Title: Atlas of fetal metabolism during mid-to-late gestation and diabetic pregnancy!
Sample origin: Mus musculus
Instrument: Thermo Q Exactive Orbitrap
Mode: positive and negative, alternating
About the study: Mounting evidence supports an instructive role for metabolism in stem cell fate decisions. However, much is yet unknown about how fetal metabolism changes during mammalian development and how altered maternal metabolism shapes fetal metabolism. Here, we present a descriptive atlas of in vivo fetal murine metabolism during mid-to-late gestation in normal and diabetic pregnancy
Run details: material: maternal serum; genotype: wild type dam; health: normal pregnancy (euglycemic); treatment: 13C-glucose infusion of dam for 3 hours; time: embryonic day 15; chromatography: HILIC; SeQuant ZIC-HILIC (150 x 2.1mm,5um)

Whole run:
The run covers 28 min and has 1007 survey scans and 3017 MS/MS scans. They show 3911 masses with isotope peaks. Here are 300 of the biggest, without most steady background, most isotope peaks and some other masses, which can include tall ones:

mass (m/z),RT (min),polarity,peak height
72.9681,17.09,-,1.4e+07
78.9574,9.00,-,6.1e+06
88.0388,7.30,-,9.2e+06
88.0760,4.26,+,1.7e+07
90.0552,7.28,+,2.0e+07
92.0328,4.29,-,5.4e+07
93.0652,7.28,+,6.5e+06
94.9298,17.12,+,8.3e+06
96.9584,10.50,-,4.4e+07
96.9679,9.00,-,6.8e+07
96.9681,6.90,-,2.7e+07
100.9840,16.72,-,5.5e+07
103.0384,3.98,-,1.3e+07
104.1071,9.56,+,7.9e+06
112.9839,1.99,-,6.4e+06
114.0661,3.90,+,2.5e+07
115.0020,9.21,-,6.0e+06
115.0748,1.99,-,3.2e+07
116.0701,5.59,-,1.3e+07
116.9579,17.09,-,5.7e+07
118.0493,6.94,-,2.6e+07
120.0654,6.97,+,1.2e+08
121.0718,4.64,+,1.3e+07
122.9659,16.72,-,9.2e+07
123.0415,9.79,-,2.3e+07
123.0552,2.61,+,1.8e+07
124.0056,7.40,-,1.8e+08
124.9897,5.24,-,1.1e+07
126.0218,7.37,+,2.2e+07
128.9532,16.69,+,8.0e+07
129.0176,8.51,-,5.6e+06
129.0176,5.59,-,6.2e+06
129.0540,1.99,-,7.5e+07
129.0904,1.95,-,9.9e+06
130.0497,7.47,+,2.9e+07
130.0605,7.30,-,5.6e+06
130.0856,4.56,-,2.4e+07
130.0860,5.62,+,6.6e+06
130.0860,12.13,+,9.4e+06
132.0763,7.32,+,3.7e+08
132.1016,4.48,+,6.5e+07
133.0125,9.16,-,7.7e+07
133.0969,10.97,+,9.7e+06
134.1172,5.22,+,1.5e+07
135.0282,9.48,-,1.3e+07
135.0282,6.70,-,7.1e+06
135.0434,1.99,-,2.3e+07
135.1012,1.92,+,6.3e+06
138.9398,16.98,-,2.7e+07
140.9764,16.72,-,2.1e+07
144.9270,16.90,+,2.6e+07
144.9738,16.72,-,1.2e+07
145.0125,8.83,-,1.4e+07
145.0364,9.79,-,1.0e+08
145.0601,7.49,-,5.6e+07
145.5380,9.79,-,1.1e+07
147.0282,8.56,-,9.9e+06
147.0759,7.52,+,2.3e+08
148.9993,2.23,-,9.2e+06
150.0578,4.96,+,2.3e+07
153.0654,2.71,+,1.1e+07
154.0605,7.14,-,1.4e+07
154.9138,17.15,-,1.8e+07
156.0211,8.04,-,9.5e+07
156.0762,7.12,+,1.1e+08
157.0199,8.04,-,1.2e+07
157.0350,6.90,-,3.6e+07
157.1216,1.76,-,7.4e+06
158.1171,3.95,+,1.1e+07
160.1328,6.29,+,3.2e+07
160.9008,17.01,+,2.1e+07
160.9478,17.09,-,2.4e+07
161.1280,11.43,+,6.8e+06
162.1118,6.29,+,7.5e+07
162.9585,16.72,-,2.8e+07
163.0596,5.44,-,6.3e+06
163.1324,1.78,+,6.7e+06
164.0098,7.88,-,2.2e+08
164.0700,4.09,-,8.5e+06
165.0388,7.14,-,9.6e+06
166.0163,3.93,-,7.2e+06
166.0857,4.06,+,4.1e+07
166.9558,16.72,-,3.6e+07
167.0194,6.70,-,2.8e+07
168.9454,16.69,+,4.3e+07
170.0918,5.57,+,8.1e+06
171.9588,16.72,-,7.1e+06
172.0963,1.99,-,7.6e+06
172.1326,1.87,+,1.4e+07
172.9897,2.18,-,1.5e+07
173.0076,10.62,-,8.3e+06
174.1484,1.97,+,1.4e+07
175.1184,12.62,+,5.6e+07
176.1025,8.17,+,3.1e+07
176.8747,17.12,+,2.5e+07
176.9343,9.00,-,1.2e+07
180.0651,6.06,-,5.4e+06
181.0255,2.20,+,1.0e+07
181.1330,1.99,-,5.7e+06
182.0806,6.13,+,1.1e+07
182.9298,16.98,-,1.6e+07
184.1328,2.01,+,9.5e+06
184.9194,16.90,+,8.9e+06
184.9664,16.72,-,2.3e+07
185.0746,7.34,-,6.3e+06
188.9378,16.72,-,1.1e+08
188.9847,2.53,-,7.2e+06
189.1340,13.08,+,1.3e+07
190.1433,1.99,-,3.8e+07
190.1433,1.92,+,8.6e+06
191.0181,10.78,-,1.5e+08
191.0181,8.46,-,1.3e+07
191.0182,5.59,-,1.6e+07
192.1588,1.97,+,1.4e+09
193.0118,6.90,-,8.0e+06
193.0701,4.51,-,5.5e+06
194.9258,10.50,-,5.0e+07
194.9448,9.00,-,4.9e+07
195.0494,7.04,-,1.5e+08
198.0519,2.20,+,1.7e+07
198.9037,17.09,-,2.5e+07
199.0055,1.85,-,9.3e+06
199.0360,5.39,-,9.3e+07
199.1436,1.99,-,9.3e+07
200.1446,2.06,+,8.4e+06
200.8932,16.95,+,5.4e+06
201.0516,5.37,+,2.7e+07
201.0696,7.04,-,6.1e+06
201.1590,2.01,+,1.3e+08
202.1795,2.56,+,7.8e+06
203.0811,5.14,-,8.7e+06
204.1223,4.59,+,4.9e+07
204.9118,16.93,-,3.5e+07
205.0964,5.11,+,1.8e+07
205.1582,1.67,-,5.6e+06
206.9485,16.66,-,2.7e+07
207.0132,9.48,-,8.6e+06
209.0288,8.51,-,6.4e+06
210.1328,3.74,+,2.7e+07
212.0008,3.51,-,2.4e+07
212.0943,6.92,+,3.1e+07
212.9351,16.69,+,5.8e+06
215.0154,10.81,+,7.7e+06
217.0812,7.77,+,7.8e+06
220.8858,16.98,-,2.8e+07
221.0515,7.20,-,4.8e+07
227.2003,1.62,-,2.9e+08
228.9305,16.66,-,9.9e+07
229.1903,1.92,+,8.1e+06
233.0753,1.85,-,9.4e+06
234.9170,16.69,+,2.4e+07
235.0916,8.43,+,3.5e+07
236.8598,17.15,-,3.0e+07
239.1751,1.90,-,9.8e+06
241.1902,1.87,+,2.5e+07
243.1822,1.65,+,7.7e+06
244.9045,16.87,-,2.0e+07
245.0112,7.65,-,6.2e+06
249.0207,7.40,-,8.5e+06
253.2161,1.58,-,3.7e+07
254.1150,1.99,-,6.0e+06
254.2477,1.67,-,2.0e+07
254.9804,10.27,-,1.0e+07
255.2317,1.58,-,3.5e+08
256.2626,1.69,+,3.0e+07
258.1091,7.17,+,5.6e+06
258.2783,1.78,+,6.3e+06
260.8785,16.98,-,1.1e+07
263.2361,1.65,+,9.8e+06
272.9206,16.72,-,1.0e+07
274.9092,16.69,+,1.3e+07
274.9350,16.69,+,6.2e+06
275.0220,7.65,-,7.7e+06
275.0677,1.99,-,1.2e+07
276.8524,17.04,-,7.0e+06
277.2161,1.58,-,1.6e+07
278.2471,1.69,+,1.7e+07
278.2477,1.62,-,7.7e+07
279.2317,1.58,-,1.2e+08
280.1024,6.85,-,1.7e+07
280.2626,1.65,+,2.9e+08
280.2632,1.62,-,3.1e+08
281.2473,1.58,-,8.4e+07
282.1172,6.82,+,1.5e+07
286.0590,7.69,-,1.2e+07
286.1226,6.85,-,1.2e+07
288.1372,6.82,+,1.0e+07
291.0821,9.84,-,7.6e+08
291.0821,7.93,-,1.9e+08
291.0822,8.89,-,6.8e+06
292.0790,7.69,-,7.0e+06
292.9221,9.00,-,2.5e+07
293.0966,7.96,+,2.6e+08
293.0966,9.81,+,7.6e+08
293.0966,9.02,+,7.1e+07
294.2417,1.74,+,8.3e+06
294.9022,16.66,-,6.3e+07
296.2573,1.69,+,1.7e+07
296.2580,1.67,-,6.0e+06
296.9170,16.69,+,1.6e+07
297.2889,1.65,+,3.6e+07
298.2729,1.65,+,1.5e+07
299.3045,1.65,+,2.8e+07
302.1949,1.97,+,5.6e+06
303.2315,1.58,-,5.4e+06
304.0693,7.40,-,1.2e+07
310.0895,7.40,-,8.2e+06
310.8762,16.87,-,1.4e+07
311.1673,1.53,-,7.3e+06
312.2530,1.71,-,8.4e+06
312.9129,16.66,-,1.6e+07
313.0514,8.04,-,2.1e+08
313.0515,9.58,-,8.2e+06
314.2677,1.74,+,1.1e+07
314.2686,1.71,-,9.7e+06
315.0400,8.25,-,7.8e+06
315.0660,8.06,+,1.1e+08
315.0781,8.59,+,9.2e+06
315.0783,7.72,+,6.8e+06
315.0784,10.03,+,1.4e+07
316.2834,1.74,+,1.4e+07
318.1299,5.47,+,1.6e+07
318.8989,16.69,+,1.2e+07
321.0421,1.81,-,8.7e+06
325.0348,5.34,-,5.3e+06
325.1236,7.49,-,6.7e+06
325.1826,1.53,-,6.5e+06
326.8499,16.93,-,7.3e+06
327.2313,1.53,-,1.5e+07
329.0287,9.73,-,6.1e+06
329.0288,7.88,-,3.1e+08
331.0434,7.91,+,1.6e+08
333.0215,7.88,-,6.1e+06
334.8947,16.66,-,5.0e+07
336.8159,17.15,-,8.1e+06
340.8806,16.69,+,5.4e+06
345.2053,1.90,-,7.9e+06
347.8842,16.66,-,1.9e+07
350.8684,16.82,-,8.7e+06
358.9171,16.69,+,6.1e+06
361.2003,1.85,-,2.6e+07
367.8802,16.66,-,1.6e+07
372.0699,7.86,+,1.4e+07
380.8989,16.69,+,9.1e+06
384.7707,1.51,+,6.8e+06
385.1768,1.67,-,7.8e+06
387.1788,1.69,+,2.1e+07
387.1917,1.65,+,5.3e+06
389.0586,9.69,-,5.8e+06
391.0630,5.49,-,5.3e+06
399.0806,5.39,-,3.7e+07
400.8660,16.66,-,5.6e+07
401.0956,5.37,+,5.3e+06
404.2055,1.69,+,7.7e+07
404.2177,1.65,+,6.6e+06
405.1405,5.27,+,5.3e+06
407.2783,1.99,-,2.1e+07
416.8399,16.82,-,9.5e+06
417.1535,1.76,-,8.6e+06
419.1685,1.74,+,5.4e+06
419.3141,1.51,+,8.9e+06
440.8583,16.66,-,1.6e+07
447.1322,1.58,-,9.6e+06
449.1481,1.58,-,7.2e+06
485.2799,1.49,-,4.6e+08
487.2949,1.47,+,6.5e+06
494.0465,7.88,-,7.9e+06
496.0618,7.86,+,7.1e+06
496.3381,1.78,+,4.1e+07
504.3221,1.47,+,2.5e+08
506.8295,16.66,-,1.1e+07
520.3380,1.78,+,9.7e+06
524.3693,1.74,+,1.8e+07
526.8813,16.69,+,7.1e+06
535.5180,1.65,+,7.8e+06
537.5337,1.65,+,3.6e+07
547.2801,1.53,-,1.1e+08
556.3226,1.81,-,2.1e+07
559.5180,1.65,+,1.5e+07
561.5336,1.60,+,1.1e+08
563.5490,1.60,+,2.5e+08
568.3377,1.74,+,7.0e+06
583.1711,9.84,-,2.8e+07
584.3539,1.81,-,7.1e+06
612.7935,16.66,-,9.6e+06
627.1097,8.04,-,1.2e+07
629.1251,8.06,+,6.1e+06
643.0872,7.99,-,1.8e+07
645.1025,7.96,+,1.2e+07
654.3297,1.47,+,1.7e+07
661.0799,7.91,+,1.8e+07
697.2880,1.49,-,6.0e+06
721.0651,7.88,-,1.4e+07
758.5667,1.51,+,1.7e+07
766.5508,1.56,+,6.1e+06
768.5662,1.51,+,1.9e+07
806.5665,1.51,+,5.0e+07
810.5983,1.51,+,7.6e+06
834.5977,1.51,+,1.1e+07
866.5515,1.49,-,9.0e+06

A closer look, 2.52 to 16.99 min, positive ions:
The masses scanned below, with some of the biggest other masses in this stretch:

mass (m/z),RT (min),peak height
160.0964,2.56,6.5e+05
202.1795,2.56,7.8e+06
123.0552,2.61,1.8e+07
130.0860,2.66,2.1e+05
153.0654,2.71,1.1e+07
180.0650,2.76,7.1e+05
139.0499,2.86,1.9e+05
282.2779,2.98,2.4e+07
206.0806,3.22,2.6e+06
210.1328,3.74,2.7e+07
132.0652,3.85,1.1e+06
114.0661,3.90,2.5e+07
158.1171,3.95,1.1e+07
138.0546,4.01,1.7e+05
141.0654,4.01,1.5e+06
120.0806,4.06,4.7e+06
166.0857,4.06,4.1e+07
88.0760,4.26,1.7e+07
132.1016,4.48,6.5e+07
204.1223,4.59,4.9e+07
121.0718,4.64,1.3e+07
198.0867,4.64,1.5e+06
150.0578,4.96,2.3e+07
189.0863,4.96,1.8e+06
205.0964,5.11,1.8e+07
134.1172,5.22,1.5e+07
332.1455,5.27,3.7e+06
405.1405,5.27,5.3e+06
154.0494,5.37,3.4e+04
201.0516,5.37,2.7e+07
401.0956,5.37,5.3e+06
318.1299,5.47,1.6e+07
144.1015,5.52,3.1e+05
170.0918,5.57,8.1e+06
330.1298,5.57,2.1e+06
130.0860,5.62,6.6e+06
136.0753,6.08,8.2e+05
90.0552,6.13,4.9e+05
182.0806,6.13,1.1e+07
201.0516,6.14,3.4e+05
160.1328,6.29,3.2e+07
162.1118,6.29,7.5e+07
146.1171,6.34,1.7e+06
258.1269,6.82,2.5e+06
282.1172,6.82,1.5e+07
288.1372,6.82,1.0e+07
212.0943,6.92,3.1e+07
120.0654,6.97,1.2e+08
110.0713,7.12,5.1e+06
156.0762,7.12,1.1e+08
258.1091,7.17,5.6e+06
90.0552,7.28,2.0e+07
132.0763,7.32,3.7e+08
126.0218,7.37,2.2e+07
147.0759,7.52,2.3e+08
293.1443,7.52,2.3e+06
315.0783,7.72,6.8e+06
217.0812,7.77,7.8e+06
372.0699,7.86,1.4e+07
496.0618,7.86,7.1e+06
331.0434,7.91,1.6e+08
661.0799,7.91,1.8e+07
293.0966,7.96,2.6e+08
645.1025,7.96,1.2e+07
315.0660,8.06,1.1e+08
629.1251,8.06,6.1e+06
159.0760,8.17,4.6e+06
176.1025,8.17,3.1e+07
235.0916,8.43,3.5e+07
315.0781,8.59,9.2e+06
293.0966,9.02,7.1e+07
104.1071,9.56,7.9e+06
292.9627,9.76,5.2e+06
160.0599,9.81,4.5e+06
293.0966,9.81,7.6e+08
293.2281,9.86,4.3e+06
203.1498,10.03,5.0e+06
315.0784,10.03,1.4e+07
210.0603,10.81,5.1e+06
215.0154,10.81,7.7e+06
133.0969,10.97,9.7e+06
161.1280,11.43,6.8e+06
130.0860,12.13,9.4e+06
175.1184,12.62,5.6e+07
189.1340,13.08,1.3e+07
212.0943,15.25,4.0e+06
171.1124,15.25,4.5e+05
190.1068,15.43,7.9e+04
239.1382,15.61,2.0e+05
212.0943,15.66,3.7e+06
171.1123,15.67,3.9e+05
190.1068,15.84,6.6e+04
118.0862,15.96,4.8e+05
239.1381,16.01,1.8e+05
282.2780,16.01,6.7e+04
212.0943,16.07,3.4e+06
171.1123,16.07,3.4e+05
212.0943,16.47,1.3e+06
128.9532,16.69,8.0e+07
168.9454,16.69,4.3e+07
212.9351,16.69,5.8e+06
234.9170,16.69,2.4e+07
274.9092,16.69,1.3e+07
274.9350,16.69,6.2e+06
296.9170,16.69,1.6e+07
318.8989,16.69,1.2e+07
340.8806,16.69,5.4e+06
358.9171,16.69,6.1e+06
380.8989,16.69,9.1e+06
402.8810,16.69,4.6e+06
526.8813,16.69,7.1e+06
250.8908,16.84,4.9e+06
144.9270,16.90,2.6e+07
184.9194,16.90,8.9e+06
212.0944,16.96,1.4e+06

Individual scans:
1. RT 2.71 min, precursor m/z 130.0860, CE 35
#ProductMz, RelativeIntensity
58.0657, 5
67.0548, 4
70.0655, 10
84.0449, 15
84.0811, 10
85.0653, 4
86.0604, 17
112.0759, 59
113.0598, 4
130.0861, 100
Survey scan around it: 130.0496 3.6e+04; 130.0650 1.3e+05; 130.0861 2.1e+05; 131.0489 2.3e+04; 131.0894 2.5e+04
C6H12NO2+; most likely C6H11NO2 as [M+H]+. No structure assigned.
Peak assignments:
  58.0657: C3H8N+ (loss of C3H4O2)
  67.0548: C5H7+ (loss of CH5NO2)
  70.0655: C4H8N+ (loss of C2H4O2)
  84.0449: C4H6NO+ (loss of C2H6O)
  84.0811: C5H10N+ (loss of CH2O2)
  85.0653: C5H9O+ (loss of CH3NO)
  86.0604: C4H8NO+ (loss of C2H4O)
  112.0759: C6H10NO+ (loss of H2O)
  113.0598: C6H9O2+ (loss of NH3)
  130.0861: C6H12NO2+ (precursor)

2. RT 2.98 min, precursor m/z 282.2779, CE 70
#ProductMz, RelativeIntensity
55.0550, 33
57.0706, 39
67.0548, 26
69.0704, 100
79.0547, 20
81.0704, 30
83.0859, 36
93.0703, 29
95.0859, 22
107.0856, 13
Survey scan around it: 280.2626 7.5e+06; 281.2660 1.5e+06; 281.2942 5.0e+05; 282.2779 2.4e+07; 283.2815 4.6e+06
C18H36NO+; most likely C18H35NO as [M+H]+. No structure assigned. Likely class: Fatty Acyls.
Peak assignments:
  55.0550: C4H7+
  57.0706: C4H9+
  67.0548: C5H7+
  69.0704: C5H9+
  79.0547: C6H7+
  81.0704: C6H9+
  83.0859: C6H11+
  93.0703: C7H9+
  95.0859: C7H11+
  107.0856: C8H11+

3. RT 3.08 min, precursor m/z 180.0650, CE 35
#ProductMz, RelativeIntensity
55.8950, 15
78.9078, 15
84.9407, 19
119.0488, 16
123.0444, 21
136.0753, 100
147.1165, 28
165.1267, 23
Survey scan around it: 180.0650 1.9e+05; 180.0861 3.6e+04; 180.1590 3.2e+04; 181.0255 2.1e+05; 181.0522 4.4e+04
Ion formula C9H10NO3+; adduct and structure open.
Peak assignments:
  119.0488: C8H7O+ (loss of CH3NO2)
  123.0444: C7H7O2+ (loss of C2H3NO)
  136.0753: C8H10NO+ (loss of CO2)

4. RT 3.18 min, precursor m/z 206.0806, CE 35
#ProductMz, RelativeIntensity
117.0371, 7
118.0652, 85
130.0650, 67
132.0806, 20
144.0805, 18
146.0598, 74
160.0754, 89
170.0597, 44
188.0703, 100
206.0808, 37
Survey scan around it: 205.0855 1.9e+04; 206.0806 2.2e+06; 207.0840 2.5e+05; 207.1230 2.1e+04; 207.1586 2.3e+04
Indolelactic acid, C11H11NO3, [M+H]+, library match (level 2). SMILES C(=O)(O)C(O)Cc1c[nH]c2ccccc12 No standard was run, so an isomer is possible. Compound class: Indoles and derivatives.
Peak assignments:
  118.0652: C8H8N+ (loss of C3H4O3)
  130.0650: C9H8N+ indolylmethyl (quinolinium)
  132.0806: C9H10N+ (loss of C2H2O3)
  144.0805: C10H10N+ (loss of CH2O3)
  146.0598: C9H8NO+ (loss of C2H4O2)
  160.0754: C10H10NO+ (loss of CH2O2)
  170.0597: C11H8NO+ (loss of 2 H2O)
  188.0703: C11H10NO2+ (loss of H2O)
  206.0808: C11H12NO3+ (precursor)

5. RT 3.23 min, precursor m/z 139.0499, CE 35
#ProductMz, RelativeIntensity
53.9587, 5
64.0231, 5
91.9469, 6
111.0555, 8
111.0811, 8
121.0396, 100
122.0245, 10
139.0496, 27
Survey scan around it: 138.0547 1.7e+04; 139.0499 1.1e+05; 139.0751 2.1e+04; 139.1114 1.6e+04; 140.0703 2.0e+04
C6H7N2O2+; most likely C6H6N2O2 as [M+H]+. No structure assigned.
Peak assignments:
  111.0555: C5H7N2O+ (loss of CO)
  121.0396: C6H5N2O+ (loss of H2O)
  122.0245: C6H4NO2+ (loss of NH3)
  139.0496: C6H7N2O2+ (precursor)
Possible structures for C6H6N2O2 [M+H]+ (probability):
  0.41 6-aminonicotinic acid, Nc1ccc(C(=O)O)cn1
  0.12 Urocanic acid, O=C(O)C=Cc1cnc[nH]1
  0.09 N=c1c(=N)c(=CO)c1=CO
  0.38 not listed

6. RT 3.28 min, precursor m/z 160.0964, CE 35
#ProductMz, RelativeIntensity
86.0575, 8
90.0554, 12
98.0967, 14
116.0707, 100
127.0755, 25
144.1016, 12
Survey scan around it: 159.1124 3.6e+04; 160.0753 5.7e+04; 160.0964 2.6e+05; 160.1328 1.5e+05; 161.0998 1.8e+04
C7H14NO3+; most likely C7H13NO3 as [M+H]+. No structure assigned.
Peak assignments:
  90.0554: C3H8NO2+ (loss of C4H6O)
  98.0967: C6H12N+ (loss of CH2O3)
  116.0707: C5H10NO2+ (loss of C2H4O)
Possible structures for C7H13NO3 [M+H]+ (probability):
  0.11 1-(1-hydroxyethyl)pyrrolidine-2-carboxylic acid, CC(O)N1CCCC1C(=O)O
  0.04 3-hydroxy-2-(prop-2-enylamino)butanoic acid, C=CCNC(C(=O)O)C(C)O
  0.85 not listed

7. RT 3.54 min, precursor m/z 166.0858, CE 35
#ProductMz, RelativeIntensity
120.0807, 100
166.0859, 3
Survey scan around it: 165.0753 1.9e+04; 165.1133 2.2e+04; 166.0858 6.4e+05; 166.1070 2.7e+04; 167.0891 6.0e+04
Phenylalanine, C9H11NO2, [M+H]+, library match (level 2). SMILES c1ccc(CC(N)C(=O)O)cc1. Class: Organic acids and derivatives > Carboxylic acids and derivatives.
Peak assignments:
  120.0807: C8H10N+ (loss of CH2O2)
  166.0859: C9H12NO2+ (precursor)

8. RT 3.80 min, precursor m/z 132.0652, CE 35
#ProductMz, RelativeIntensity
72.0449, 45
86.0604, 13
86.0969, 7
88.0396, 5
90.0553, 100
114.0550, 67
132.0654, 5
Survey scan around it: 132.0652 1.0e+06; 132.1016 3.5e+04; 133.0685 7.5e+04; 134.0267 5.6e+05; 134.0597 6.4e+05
C5H10NO3+; most likely C5H9NO3 as [M+H]+. No structure assigned. Likely class: Carboxylic acids and derivatives.
Peak assignments:
  72.0449: C3H6NO+ (loss of C2H4O2)
  86.0604: C4H8NO+ (loss of CH2O2)
  88.0396: C3H6NO2+ (loss of C2H4O)
  90.0553: C3H8NO2+ (loss of C2H2O)
  114.0550: C5H8NO2+ (loss of H2O)
  132.0654: C5H10NO3+ (precursor)
Possible structures for C5H9NO3 [M+H]+ (probability):
  0.43 N-Acetyl-beta-alanine, CC(=O)NCCC(=O)O
  0.14 N-acetylalanine, CC(=O)NC(C)C(=O)O
  0.43 not listed

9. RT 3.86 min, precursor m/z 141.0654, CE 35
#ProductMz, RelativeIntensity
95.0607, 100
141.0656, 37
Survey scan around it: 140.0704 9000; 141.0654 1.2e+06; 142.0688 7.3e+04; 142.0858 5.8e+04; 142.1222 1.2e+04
C6H9N2O2+; most likely C6H8N2O2 as [M+H]+. No structure assigned.
Peak assignments:
  95.0607: C5H7N2+ (loss of CH2O2)
  141.0656: C6H9N2O2+ (precursor)
Possible structures for C6H8N2O2 [M+H]+ (probability):
  0.26 Methylimidazoleacetic acid, Cn1cnc(CC(=O)O)c1
  0.74 not listed

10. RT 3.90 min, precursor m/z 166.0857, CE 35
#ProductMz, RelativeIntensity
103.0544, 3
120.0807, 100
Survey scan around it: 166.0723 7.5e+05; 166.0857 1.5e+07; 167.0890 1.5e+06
Level 2: Phenylalanine | C9H11NO2 | [M+H]+ | NC(Cc1ccccc1)C(=O)O. (Organic acids and derivatives > Carboxylic acids and derivatives).
Peak assignments:
  103.0544: C8H7+ (loss of CH5NO2)
  120.0807: C8H10N+ (loss of CH2O2)

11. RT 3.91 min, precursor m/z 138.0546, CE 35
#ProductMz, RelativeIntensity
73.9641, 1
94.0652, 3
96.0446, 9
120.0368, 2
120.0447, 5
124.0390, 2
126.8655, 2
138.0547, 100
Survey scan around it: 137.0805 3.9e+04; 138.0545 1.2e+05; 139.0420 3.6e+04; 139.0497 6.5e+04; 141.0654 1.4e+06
Ion formula C7H8NO2+; adduct and structure open.
Peak assignments:
  94.0652: C6H8N+ (loss of CO2)
  96.0446: C5H6NO+ (loss of C2H2O)
  120.0447: C7H6NO+ (loss of H2O)
  124.0390: C6H6NO2+ (loss of CH2)
  138.0547: C7H8NO2+ (precursor)

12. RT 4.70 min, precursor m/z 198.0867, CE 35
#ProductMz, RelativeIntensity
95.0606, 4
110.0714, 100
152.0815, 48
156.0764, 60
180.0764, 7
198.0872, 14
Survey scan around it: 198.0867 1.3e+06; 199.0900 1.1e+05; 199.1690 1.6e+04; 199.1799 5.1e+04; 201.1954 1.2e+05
Level 2: N-Acetylhistidine | C8H11N3O3 | [M+H]+ | CC(=O)NC(Cc1cnc[nH]1)C(=O)O Isomers are not excluded. Class: Organic acids and derivatives > Carboxylic acids and derivatives.
Peak assignments:
  95.0606: C5H7N2+
  110.0714: C5H8N3+ histidine immonium
  152.0815: C7H10N3O+ (loss of CH2O2)
  156.0764: C6H10N3O2+ (loss of C2H2O)
  180.0764: C8H10N3O2+ (loss of H2O)
  198.0872: C8H12N3O3+ (precursor)

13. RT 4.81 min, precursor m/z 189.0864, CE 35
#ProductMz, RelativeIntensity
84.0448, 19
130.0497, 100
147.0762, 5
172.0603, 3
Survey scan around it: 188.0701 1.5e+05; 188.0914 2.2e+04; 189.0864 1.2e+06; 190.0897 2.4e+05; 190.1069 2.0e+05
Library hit: Aceglutamide; C7H12N2O4; [M+H]+; CC(=O)NC(CCC(N)=O)C(=O)O. (Organic acids and derivatives > Carboxylic acids and derivatives).
Peak assignments:
  84.0448: C4H6NO+
  130.0497: C5H8NO3+ (loss of C2H5NO)
  147.0762: C5H11N2O3+ (loss of C2H2O)
  172.0603: C7H10NO4+ (loss of NH3)

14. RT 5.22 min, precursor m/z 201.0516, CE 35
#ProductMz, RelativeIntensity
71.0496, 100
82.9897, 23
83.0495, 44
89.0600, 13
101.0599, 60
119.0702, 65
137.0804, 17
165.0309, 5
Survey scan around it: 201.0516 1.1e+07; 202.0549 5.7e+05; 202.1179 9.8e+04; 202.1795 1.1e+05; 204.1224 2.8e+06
[M+H]+ of C5H13O6P, probably OCC(CO)(CO)COP(O)O.
Peak assignments:
  71.0496: C4H7O+
  82.9897: H4O3P+
  83.0495: C5H7O+
  89.0600: C4H9O2+
  101.0599: C5H9O2+
  119.0702: C5H11O3+ (loss of H3O3P)
  165.0309: C5H10O4P+ (loss of 2 H2O)
Possible structures for C5H13O6P [M+H]+ (probability):
  0.72 OCC(CO)(CO)COP(O)O
  0.28 not listed

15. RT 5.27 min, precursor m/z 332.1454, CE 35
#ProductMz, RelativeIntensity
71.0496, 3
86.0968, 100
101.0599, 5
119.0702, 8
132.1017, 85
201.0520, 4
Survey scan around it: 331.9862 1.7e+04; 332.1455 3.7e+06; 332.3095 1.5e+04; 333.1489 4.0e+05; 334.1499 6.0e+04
Fragments with one fitting formula: 119.0702 C5H11O3+, 86.0968 C5H12N+. Ranked ion formulas (unconfirmed): C11H27NO8P+, score 0.37. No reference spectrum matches.

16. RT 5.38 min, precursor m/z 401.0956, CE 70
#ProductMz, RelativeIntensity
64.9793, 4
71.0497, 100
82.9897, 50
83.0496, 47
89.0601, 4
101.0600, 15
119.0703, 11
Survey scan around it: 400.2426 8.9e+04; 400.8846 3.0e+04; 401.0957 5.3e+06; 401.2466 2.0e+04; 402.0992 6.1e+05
Elutes with scan 14, and the two masses fit one molecule, C5H13O6P, as [M+H]+ there and [2M+H]+ here. Tentatively OCC(CO)(CO)COP(O)O (C5H13O6P, [2M+H]+). Another ion of the same compound would help confirm this.
Peak assignments:
  71.0497: C4H7O+
  82.9897: H4O3P+
  83.0496: C5H7O+
  89.0601: C4H9O2+
  101.0600: C5H9O2+
  119.0703: C5H11O3+

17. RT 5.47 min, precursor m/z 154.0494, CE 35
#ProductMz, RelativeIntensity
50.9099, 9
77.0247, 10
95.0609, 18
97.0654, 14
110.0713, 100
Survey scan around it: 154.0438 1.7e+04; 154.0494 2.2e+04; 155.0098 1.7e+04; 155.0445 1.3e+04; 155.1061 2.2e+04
Tentative composition C7H8NO3+. Much of the strong signal is not assigned to this ion.

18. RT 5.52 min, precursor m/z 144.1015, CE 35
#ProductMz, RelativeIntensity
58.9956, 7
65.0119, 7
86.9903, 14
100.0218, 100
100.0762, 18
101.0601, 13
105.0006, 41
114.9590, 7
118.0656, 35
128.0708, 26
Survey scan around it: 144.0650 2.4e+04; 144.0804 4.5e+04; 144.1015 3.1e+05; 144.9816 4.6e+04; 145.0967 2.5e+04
Tentative composition C7H14NO2+. Much of the strong signal is not assigned to this ion.

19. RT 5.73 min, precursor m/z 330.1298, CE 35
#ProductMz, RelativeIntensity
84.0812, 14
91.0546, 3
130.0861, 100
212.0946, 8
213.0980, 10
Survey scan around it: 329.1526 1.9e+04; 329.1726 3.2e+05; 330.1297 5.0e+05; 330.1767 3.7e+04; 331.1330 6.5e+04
Fragments with one fitting formula: 84.0812 C5H10N+. No formula scored well. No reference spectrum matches.

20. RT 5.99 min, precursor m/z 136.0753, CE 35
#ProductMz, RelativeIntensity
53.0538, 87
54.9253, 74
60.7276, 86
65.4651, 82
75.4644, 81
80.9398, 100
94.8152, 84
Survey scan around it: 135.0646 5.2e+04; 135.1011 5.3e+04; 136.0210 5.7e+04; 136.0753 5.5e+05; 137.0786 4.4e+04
Tentative composition C8H10NO+. Much of the strong signal is not assigned to this ion.

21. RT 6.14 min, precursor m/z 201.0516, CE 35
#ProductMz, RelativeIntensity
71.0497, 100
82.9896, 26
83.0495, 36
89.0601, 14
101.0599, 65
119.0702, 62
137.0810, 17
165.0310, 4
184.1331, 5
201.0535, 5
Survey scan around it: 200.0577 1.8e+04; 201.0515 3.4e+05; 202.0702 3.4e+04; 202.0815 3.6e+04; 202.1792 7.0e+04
[M+H]+ of C5H13O6P, probably OCC(CO)(CO)COP(O)O.
Peak assignments:
  71.0497: C4H7O+
  82.9896: H4O3P+
  83.0495: C5H7O+
  89.0601: C4H9O2+
  101.0599: C5H9O2+
  119.0702: C5H11O3+ (loss of H3O3P)
  165.0310: C5H10O4P+ (loss of 2 H2O)
  201.0535: C5H14O6P+ (precursor)
Possible structures for C5H13O6P [M+H]+ (probability):
  0.72 OCC(CO)(CO)COP(O)O
  0.28 not listed

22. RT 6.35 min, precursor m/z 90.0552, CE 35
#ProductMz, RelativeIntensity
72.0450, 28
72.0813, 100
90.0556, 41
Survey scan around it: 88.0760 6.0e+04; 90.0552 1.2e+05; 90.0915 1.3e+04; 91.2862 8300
Ion formula C3H8NO2+; adduct and structure open.

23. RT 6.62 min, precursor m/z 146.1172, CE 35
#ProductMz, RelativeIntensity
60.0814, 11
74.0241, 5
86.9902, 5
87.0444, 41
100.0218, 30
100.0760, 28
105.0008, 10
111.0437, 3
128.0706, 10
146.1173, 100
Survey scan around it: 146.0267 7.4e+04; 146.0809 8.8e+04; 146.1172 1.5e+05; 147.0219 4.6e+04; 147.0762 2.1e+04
Ion formula C7H16NO2+; adduct and structure open. This scan alone may not settle the call. The spectrum may be mixed.
Peak assignments:
  60.0814: C3H10N+ (loss of C4H6O2)
  74.0241: C2H4NO2+ (loss of C5H12)
  87.0444: C4H7O2+ (loss of C3H9N)
  100.0760: C5H10NO+ (loss of C2H6O)
  146.1173: C7H16NO2+ (precursor)

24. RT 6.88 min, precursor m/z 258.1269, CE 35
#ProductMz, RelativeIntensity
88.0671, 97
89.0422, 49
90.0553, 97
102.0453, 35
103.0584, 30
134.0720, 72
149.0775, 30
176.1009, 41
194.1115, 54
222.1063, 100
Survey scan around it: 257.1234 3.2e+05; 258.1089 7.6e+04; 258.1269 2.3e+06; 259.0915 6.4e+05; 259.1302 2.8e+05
Precursor loses 2 H2O to 222.1063, CH2O2 + H2O to 194.1115. Fragments with one fitting formula: 90.0553 C3H8NO2+. No formula scored well. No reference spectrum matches.

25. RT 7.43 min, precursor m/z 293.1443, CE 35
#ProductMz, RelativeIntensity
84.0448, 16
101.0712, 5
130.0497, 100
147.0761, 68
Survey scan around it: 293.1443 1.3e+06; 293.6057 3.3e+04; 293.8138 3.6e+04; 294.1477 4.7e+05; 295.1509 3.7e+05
The ion at 147.0761 would be the monomer if this is a proton-bound dimer. Fragments with one fitting formula: 147.0761 C5H11N2O3+, 130.0497 C5H8NO3+, 84.0448 C4H6NO+. No formula scored well. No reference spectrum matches.

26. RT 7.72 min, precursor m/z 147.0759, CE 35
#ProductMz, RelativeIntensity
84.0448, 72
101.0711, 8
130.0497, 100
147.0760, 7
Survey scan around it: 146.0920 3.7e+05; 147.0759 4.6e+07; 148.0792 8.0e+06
Neutral formula C5H10N2O3 ([M+H]+); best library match Glutamine, SMILES NC(=O)CCC(N)C(=O)O. Class: Organic acids and derivatives > Carboxylic acids and derivatives.
Peak assignments:
  84.0448: C4H6NO+ (loss of CH5NO2)
  101.0711: C4H9N2O+ (loss of CH2O2)
  130.0497: C5H8NO3+ (loss of NH3)
  147.0760: C5H11N2O3+ (precursor)

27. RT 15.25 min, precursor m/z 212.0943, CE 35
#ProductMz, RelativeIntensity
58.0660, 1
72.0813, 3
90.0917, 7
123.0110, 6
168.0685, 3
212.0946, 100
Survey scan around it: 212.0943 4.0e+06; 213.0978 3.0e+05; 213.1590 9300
Ion formula C7H18NO4S+; adduct and structure open. Likely class: Organic sulfonic acids and derivatives.
Peak assignments:
  58.0660: C3H8N+
  72.0813: C4H10N+
  90.0917: C4H12NO+
  123.0110: C3H7O3S+ (loss of C4H11NO)
  168.0685: C5H14NO3S+ (loss of C2H4O)
  212.0946: C7H18NO4S+ (precursor)

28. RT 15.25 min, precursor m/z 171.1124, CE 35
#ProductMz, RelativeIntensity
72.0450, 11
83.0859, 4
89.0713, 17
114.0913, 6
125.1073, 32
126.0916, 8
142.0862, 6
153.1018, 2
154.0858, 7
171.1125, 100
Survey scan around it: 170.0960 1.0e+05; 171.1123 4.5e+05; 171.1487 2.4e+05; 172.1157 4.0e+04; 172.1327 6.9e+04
Ion formula C8H15N2O2+; adduct and structure open.
Peak assignments:
  72.0450: C3H6NO+ (loss of C5H9NO)
  83.0859: C6H11+ (loss of C2H4N2O2)
  89.0713: C3H9N2O+ (loss of C5H6O)
  114.0913: C6H12NO+ (loss of C2H3NO)
  125.1073: C7H13N2+ (loss of CH2O2)
  126.0916: C7H12NO+ (loss of CH3NO)
  142.0862: C7H12NO2+ (loss of CH3N)
  153.1018: C8H13N2O+ (loss of H2O)
  154.0858: C8H12NO2+ (loss of NH3)
  171.1125: C8H15N2O2+ (precursor)
Possible structures for C8H14N2O2 [M+H]+ (probability):
  0.10 1,5-diazecane-2,6-dione, O=C1CCCCNC(=O)CCN1
  0.90 not listed

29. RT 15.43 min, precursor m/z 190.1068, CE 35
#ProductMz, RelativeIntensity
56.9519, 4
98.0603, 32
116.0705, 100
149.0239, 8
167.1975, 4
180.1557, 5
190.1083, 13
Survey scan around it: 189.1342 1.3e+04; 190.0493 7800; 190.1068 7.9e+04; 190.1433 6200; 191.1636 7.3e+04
Ion formula C8H16NO4+; adduct and structure open. Likely class: Carboxylic acids and derivatives.
Peak assignments:
  98.0603: C5H8NO+ (loss of C3H8O3)
  116.0705: C5H10NO2+ (loss of C3H6O2)
  190.1083: C8H16NO4+ (precursor)

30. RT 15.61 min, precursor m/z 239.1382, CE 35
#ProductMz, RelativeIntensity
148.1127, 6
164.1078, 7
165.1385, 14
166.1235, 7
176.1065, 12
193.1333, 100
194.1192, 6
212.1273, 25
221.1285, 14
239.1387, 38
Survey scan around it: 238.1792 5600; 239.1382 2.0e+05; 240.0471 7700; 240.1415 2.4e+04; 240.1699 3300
Ion formula C12H19N2O3+; adduct and structure open. Likely class: Carboxylic acids and derivatives.
Peak assignments:
  148.1127: C10H14N+ (loss of C2H5NO3)
  164.1078: C10H14NO+ (loss of C2H5NO2)
  165.1385: C10H17N2+ (loss of C2H2O3)
  166.1235: C10H16NO+ (loss of C2H3NO2)
  176.1065: C11H14NO+ (loss of CH5NO2)
  193.1333: C11H17N2O+ (loss of CH2O2)
  212.1273: C11H18NO3+ (loss of HCN)
  221.1285: C12H17N2O2+ (loss of H2O)
  239.1387: C12H19N2O3+ (precursor)
Possible structures for C12H18N2O3 [M+H]+ (probability):
  0.04 O=C(O)C1C2CNCC(C2)C2CCCC(=O)N21
  0.04 2-amino-6-(2-formyl-5-methylpyrrol-1-yl)hexanoic acid, Cc1ccc(C=O)n1CCCCC(N)C(=O)O (in silico)
  0.03 O=C(O)C1CC2(CN1)CC1(CCCC1)NC2=O
  0.89 not listed

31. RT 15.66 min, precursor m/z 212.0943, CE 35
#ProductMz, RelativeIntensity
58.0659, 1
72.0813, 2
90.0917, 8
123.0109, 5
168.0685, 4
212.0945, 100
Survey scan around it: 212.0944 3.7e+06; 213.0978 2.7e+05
Ion formula C7H18NO4S+; adduct and structure open. Likely class: Organic sulfonic acids and derivatives.
Peak assignments:
  58.0659: C3H8N+
  72.0813: C4H10N+
  90.0917: C4H12NO+
  123.0109: C3H7O3S+ (loss of C4H11NO)
  168.0685: C5H14NO3S+ (loss of C2H4O)
  212.0945: C7H18NO4S+ (precursor)

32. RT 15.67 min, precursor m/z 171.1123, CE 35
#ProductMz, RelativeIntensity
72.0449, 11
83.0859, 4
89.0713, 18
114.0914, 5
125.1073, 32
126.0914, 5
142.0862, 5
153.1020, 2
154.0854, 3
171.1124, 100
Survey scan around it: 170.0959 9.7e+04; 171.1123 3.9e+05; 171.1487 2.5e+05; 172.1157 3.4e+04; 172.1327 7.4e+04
Ion formula C8H15N2O2+; adduct and structure open.
Peak assignments:
  72.0449: C3H6NO+ (loss of C5H9NO)
  83.0859: C6H11+ (loss of C2H4N2O2)
  89.0713: C3H9N2O+ (loss of C5H6O)
  114.0914: C6H12NO+ (loss of C2H3NO)
  125.1073: C7H13N2+ (loss of CH2O2)
  126.0914: C7H12NO+ (loss of CH3NO)
  142.0862: C7H12NO2+ (loss of CH3N)
  153.1020: C8H13N2O+ (loss of H2O)
  154.0854: C8H12NO2+ (loss of NH3)
  171.1124: C8H15N2O2+ (precursor)
Possible structures for C8H14N2O2 [M+H]+ (probability):
  0.10 1,5-diazecane-2,6-dione, O=C1CCCCNC(=O)CCN1
  0.90 not listed

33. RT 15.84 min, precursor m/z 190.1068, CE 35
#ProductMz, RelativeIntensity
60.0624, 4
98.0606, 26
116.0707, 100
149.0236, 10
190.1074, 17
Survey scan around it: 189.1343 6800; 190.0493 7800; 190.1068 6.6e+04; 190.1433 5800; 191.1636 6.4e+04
Ion formula C8H16NO4+; adduct and structure open. Likely class: Carboxylic acids and derivatives.
Peak assignments:
  98.0606: C5H8NO+ (loss of C3H8O3)
  116.0707: C5H10NO2+ (loss of C3H6O2)
  190.1074: C8H16NO4+ (precursor)

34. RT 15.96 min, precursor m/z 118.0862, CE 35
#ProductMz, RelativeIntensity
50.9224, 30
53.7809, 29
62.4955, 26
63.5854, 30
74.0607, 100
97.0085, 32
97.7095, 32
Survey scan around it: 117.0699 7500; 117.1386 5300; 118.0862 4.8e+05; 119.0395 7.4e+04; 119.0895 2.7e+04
Ion formula C5H12NO2+; adduct and structure open. This scan alone may not settle the call. Much of the strong signal is not assigned to this ion.

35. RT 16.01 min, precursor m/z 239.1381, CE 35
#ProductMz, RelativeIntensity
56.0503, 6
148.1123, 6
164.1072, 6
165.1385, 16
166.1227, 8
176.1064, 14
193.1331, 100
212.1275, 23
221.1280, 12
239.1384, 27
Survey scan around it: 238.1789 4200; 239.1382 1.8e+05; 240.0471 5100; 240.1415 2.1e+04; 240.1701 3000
Ion formula C12H19N2O3+; adduct and structure open. Likely class: Carboxylic acids and derivatives.
Peak assignments:
  56.0503: C3H6N+
  148.1123: C10H14N+ (loss of C2H5NO3)
  164.1072: C10H14NO+ (loss of C2H5NO2)
  165.1385: C10H17N2+ (loss of C2H2O3)
  166.1227: C10H16NO+ (loss of C2H3NO2)
  176.1064: C11H14NO+ (loss of CH5NO2)
  193.1331: C11H17N2O+ (loss of CH2O2)
  212.1275: C11H18NO3+ (loss of HCN)
  221.1280: C12H17N2O2+ (loss of H2O)
  239.1384: C12H19N2O3+ (precursor)
Possible structures for C12H18N2O3 [M+H]+ (probability):
  0.04 O=C(O)C1C2CNCC(C2)C2CCCC(=O)N21
  0.04 2-amino-6-(2-formyl-5-methylpyrrol-1-yl)hexanoic acid, Cc1ccc(C=O)n1CCCCC(N)C(=O)O (in silico)
  0.03 O=C(O)C1CC2(CN1)CC1(CCCC1)NC2=O
  0.89 not listed

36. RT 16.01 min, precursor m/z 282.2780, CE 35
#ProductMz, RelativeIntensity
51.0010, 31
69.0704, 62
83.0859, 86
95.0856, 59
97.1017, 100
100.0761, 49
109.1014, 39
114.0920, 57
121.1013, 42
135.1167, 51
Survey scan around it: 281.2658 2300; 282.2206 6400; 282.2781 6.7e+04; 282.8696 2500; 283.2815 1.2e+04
Ion formula C18H36NO+; adduct and structure open. Likely class: Fatty Acyls.
Peak assignments:
  69.0704: C5H9+
  83.0859: C6H11+
  95.0856: C7H11+
  97.1017: C7H13+
  100.0761: C5H10NO+
  109.1014: C8H13+
  114.0920: C6H12NO+
  121.1013: C9H13+
  135.1167: C10H15+

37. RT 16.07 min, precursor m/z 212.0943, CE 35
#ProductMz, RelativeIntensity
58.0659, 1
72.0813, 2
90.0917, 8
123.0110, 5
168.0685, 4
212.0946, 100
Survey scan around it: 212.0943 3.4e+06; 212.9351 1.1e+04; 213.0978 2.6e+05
Ion formula C7H18NO4S+; adduct and structure open. Likely class: Organic sulfonic acids and derivatives.
Peak assignments:
  58.0659: C3H8N+
  72.0813: C4H10N+
  90.0917: C4H12NO+
  123.0110: C3H7O3S+ (loss of C4H11NO)
  168.0685: C5H14NO3S+ (loss of C2H4O)
  212.0946: C7H18NO4S+ (precursor)

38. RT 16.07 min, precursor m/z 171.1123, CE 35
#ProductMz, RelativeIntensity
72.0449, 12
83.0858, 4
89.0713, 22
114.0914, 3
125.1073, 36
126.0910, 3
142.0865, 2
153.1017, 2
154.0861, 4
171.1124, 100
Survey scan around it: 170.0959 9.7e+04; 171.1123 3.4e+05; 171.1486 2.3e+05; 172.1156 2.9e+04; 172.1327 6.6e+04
Ion formula C8H15N2O2+; adduct and structure open.
Peak assignments:
  72.0449: C3H6NO+ (loss of C5H9NO)
  83.0858: C6H11+ (loss of C2H4N2O2)
  89.0713: C3H9N2O+ (loss of C5H6O)
  114.0914: C6H12NO+ (loss of C2H3NO)
  125.1073: C7H13N2+ (loss of CH2O2)
  126.0910: C7H12NO+ (loss of CH3NO)
  142.0865: C7H12NO2+ (loss of CH3N)
  153.1017: C8H13N2O+ (loss of H2O)
  154.0861: C8H12NO2+ (loss of NH3)
  171.1124: C8H15N2O2+ (precursor)
Possible structures for C8H14N2O2 [M+H]+ (probability):
  0.10 1,5-diazecane-2,6-dione, O=C1CCCCNC(=O)CCN1
  0.90 not listed

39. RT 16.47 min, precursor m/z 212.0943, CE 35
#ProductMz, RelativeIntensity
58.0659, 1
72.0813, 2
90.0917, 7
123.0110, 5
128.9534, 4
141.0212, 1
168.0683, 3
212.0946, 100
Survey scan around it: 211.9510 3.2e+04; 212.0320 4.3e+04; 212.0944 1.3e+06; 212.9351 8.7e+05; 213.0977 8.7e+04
Ion formula C7H18NO4S+; adduct and structure open. Likely class: Organic sulfonic acids and derivatives.
Peak assignments:
  58.0659: C3H8N+
  72.0813: C4H10N+
  90.0917: C4H12NO+
  123.0110: C3H7O3S+ (loss of C4H11NO)
  141.0212: C3H9O4S+ (loss of C4H9N)
  168.0683: C5H14NO3S+ (loss of C2H4O)
  212.0946: C7H18NO4S+ (precursor)

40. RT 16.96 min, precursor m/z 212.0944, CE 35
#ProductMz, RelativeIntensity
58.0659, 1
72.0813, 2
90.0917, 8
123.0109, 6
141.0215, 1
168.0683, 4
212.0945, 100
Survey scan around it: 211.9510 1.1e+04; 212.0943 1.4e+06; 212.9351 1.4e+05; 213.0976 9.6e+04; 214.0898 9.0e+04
Ion formula C7H18NO4S+; adduct and structure open. Likely class: Organic sulfonic acids and derivatives.
Peak assignments:
  58.0659: C3H8N+
  72.0813: C4H10N+
  90.0917: C4H12NO+
  123.0109: C3H7O3S+ (loss of C4H11NO)
  141.0215: C3H9O4S+ (loss of C4H9N)
  168.0683: C5H14NO3S+ (loss of C2H4O)
  212.0945: C7H18NO4S+ (precursor)

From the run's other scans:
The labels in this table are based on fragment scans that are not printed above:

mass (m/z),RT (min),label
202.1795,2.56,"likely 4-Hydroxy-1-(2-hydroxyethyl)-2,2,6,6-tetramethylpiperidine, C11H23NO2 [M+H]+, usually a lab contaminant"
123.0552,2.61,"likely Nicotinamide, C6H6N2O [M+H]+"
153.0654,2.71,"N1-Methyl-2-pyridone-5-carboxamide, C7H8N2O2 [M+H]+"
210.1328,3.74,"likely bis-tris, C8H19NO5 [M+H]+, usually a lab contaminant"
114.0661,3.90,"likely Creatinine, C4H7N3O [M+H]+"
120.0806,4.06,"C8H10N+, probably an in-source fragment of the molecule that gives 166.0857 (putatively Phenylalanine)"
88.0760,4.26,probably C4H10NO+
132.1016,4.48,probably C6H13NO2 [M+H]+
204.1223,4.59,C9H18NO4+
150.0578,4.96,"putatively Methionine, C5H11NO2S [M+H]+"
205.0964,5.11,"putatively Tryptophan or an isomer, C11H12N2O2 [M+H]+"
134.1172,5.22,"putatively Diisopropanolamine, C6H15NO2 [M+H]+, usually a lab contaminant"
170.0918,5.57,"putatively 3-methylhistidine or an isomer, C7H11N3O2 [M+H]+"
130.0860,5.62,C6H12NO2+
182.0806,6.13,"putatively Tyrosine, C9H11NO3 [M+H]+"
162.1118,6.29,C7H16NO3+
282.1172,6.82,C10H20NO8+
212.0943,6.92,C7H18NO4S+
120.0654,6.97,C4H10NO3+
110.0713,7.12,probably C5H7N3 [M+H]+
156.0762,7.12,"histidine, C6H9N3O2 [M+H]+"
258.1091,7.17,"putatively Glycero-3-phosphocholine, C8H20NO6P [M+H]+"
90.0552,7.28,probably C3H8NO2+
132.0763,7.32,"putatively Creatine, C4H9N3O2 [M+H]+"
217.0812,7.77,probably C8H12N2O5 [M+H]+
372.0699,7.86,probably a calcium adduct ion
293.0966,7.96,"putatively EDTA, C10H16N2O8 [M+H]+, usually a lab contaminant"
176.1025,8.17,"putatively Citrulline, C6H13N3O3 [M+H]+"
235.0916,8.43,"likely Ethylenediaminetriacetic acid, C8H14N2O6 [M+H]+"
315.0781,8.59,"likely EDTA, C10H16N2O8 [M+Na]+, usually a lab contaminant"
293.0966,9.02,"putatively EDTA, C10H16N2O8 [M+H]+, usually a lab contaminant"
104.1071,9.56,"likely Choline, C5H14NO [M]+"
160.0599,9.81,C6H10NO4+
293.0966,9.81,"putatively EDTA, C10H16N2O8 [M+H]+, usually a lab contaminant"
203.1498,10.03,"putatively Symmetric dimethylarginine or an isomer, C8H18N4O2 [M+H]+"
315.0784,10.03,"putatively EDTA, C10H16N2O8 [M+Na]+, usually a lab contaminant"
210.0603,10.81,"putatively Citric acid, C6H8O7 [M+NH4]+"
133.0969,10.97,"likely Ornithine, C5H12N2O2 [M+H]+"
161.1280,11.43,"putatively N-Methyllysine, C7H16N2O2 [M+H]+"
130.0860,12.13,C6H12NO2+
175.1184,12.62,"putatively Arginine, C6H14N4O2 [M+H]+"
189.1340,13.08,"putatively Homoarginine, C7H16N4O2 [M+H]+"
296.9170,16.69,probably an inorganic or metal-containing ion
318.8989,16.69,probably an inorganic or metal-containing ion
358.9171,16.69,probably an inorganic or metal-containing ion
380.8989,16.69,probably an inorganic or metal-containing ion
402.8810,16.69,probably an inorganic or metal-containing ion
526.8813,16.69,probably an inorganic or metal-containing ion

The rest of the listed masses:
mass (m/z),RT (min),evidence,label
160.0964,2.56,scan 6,probably C7H13NO3 [M+H]+
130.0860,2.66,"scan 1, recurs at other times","probably C6H11NO2 [M+H]+ (perhaps background, or a peak's tail)"
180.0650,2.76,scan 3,C9H10NO3+
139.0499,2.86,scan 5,probably C6H6N2O2 [M+H]+
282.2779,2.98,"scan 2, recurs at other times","probably C18H35NO [M+H]+ (perhaps background, or a peak's tail)"
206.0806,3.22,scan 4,"putatively Indolelactic acid, C11H11NO3 [M+H]+"
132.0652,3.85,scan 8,probably C5H9NO3 [M+H]+
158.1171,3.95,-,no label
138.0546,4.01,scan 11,C7H8NO2+
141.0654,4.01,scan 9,probably C6H8N2O2 [M+H]+
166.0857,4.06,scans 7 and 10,"putatively Phenylalanine, C9H11NO2 [M+H]+"
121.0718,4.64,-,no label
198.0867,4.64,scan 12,"putatively N-Acetylhistidine, C8H11N3O3 [M+H]+"
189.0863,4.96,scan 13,"putatively Aceglutamide, C7H12N2O4 [M+H]+"
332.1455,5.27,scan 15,no label
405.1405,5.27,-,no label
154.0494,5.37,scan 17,tentatively C7H8NO3+ (the spectrum may be mixed)
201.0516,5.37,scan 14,"likely OCC(CO)(CO)COP(O)O, C5H13O6P [M+H]+, usually a lab contaminant"
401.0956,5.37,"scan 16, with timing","probably [2M+H]+ of the molecule that gives 201.0516 (likely OCC(CO)(CO)COP(O)O), usually a lab contaminant"
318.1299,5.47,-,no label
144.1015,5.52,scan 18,tentatively C7H14NO2+ (the spectrum may be mixed)
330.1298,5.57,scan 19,no label
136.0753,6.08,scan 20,tentatively C8H10NO+ (the spectrum may be mixed)
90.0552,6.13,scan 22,probably C3H8NO2+
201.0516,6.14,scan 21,"likely OCC(CO)(CO)COP(O)O, C5H13O6P [M+H]+, usually a lab contaminant"
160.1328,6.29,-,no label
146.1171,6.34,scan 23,probably C7H16NO2+ (the spectrum may be mixed)
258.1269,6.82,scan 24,no label
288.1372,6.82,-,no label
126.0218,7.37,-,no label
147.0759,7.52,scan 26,"putatively Glutamine, C5H10N2O3 [M+H]+"
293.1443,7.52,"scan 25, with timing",probably [2M+H]+ of the molecule that gives 147.0759 (putatively Glutamine)
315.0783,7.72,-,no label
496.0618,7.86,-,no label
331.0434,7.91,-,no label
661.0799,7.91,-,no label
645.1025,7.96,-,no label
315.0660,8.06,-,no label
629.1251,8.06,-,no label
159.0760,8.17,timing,probably [M+H-NH3]+ of the molecule that gives 176.1025 (putatively Citrulline)
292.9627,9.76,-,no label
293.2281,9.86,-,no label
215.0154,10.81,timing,probably [M+Na]+ of the molecule that gives 210.0603 (putatively Citric acid)
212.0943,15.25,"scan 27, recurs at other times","C7H18NO4S+ (perhaps background, or a peak's tail)"
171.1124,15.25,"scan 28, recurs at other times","C8H15N2O2+ (perhaps background, or a peak's tail)"
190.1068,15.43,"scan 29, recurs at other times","C8H16NO4+ (perhaps background, or a peak's tail)"
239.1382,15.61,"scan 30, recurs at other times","C12H19N2O3+ (perhaps background, or a peak's tail)"
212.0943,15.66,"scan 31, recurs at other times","C7H18NO4S+ (perhaps background, or a peak's tail)"
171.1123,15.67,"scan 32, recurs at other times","C8H15N2O2+ (perhaps background, or a peak's tail)"
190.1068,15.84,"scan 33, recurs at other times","C8H16NO4+ (perhaps background, or a peak's tail)"
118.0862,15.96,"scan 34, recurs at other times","probably C5H12NO2+ (the spectrum may be mixed) (perhaps background, or a peak's tail)"
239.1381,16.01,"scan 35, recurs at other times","C12H19N2O3+ (perhaps background, or a peak's tail)"
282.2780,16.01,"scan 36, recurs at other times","C18H36NO+ (perhaps background, or a peak's tail)"
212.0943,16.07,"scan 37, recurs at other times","C7H18NO4S+ (perhaps background, or a peak's tail)"
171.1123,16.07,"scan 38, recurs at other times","C8H15N2O2+ (perhaps background, or a peak's tail)"
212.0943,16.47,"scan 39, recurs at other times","C7H18NO4S+ (perhaps background, or a peak's tail)"
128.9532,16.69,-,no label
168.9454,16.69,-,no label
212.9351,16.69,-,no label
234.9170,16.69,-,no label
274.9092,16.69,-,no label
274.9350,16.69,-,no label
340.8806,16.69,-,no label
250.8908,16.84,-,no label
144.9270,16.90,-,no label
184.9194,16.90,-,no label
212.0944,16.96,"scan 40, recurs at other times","C7H18NO4S+ (perhaps background, or a peak's tail)"

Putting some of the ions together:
- At 4.06 min, 2 masses probably come from one molecule, putatively Phenylalanine (C9H11NO2): 166.0857 [M+H]+ and 120.0806 fragment.
- At 5.37 min, 2 masses probably come from one molecule, likely OCC(CO)(CO)COP(O)O (C5H13O6P), usually a lab contaminant: 201.0516 [M+H]+ and 401.0956 [2M+H]+.
- At 7.52 min, 2 masses probably come from one molecule, putatively Glutamine (C5H10N2O3): 147.0759 [M+H]+ and 293.1443 [2M+H]+.
- At 8.17 min, 2 masses probably come from one molecule, putatively Citrulline (C6H13N3O3): 176.1025 [M+H]+ and 159.0760 [M+H-NH3]+.
- At 10.81 min, 2 masses probably come from one molecule, putatively Citric acid (C6H8O7): 210.0603 [M+NH4]+ and 215.0154 [M+Na]+.